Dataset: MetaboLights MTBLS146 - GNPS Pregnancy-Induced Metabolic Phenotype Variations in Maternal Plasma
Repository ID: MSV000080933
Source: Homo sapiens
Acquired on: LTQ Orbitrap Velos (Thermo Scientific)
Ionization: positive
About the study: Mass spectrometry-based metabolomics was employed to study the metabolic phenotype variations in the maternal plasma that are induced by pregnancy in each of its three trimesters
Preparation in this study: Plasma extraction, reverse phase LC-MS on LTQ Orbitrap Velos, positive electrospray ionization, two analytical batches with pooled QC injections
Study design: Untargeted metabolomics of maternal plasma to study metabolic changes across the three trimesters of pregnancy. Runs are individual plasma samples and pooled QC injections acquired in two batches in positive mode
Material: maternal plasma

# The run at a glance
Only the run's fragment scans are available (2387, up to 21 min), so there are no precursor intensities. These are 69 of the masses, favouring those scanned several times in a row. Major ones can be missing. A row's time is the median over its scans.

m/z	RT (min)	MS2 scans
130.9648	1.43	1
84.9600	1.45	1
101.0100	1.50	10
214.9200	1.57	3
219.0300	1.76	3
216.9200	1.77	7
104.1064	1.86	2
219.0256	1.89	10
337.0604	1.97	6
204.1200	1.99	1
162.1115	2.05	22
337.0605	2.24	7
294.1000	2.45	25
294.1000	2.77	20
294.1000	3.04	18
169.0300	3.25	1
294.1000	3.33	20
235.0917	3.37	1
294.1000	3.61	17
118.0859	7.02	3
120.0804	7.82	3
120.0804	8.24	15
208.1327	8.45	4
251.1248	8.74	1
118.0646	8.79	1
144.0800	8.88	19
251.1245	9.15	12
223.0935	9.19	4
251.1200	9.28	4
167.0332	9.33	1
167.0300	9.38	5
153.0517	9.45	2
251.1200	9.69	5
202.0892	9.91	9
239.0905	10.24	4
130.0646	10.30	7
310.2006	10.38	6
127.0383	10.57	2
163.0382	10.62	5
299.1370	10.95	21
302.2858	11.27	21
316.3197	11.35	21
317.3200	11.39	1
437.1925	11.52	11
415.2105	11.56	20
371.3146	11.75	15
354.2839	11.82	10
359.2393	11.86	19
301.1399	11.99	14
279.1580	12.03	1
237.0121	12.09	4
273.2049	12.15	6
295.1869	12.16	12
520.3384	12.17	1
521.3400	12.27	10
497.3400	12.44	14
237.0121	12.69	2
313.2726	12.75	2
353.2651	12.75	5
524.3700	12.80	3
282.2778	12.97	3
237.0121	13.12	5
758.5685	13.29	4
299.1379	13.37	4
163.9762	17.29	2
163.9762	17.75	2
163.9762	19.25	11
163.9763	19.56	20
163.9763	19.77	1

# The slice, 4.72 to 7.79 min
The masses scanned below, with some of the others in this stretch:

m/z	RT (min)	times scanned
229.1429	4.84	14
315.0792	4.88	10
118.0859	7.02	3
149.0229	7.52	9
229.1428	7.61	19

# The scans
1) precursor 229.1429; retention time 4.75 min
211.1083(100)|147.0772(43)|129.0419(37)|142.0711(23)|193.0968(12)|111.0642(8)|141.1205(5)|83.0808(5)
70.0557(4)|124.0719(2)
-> Best ion formula, uncertain: C12H21O4+. A better scan would help confirm this. Some main peaks are unassigned, so the spectrum may be mixed.

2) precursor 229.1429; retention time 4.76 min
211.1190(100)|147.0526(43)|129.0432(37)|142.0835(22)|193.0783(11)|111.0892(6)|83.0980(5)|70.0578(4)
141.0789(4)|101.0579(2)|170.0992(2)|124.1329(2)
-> Composition C12H21O4+; not identified further. A better scan would help confirm this. Some main peaks are unassigned, so the spectrum may be mixed.

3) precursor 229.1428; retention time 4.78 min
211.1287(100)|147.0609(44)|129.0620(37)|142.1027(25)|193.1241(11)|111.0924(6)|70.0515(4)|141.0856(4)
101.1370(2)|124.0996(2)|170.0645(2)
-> Best ion formula, uncertain: C12H21O4+. A better scan would help confirm this.

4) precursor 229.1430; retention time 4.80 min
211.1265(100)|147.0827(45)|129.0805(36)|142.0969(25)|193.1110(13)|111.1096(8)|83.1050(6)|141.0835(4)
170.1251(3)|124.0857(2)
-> Best ion formula, uncertain: C12H21O4+. A better scan would help confirm this. Some main peaks are unassigned, so the spectrum may be mixed.

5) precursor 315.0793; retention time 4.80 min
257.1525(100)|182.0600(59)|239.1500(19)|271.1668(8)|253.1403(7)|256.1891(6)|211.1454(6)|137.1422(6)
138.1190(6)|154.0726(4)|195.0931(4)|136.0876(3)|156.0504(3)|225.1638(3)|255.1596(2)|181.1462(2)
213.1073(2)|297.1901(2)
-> Best ion formula, uncertain: C10H16N2NaO8+. A better scan would help confirm this. Some main peaks are unassigned, so the spectrum may be mixed.

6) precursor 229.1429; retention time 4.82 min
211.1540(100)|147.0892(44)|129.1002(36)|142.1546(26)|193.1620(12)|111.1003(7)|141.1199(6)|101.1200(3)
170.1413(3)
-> Best ion formula, uncertain: C12H21O4+. A better scan would help confirm this. Some main peaks are unassigned, so the spectrum may be mixed.

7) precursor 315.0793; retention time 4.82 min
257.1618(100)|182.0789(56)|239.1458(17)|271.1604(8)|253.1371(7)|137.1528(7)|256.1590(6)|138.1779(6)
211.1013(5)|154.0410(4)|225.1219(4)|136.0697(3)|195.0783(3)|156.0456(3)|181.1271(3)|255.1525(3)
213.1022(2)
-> Best ion formula, uncertain: C10H16N2NaO8+. A better scan would help confirm this. Some main peaks are unassigned, so the spectrum may be mixed.

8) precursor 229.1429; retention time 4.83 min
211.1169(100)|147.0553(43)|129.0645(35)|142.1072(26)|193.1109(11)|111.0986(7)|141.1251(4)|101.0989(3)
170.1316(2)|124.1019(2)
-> Composition C12H21O4+; not identified further. A better scan would help confirm this. Some main peaks are unassigned, so the spectrum may be mixed.

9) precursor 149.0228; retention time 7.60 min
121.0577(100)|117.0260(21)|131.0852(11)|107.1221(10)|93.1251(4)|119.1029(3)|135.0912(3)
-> Best ion formula, uncertain: C8H5O3+. A better scan would help confirm this. Some main peaks are unassigned, so the spectrum may be mixed.

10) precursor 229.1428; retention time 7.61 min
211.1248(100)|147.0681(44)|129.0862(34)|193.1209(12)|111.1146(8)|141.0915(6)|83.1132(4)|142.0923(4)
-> Best ion formula, uncertain: C12H21O4+. Some main peaks are unassigned, so the spectrum may be mixed.

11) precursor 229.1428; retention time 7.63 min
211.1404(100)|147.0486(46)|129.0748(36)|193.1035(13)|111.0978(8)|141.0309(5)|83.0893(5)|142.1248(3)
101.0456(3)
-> Composition C12H21O4+; not identified further. A better scan would help confirm this. Some main peaks are unassigned, so the spectrum may be mixed.

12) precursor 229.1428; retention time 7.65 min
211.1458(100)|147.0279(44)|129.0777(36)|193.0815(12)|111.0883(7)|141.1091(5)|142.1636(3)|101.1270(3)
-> Composition C12H21O4+; not identified further. A better scan would help confirm this. Some main peaks are unassigned, so the spectrum may be mixed.

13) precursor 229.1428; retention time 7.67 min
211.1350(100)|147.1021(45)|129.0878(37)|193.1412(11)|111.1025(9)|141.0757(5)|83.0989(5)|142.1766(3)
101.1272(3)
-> Best ion formula, uncertain: C12H21O4+. A better scan would help confirm this.

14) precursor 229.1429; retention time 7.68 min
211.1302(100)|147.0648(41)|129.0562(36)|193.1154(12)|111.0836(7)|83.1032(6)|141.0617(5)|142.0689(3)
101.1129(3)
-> Best ion formula, uncertain: C12H21O4+. A better scan would help confirm this.

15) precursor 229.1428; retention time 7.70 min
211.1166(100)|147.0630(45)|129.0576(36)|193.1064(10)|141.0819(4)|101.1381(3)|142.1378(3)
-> Composition C12H21O4+; not identified further. A better scan would help confirm this. Some main peaks are unassigned, so the spectrum may be mixed.

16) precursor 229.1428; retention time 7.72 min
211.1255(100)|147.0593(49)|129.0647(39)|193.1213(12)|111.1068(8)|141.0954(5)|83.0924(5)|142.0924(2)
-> Best ion formula, uncertain: C12H21O4+. A better scan would help confirm this. Some main peaks are unassigned, so the spectrum may be mixed.

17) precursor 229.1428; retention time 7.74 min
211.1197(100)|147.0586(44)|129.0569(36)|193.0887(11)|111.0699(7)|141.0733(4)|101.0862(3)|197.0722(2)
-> Composition C12H21O4+; not identified further. A better scan would help confirm this. Some main peaks are unassigned, so the spectrum may be mixed.

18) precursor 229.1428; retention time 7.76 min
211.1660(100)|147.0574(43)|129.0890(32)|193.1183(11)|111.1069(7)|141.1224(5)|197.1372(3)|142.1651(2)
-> Composition C12H21O4+; not identified further. A better scan would help confirm this. Some main peaks are unassigned, so the spectrum may be mixed.

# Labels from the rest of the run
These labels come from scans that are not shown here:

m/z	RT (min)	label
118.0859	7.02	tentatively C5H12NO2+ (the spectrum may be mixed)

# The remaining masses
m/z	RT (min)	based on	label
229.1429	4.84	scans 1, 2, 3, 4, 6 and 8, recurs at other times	tentatively C12H21O4+ (the spectrum may be mixed) (perhaps background, or a peak's tail)
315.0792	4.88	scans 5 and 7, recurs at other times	tentatively C10H16N2NaO8+ (the spectrum may be mixed) (perhaps background, or a peak's tail)
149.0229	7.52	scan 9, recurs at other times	tentatively C8H5O3+ (the spectrum may be mixed) (perhaps background, or a peak's tail)
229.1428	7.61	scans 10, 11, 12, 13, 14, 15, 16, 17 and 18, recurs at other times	tentatively C12H21O4+ (the spectrum may be mixed) (perhaps background, or a peak's tail)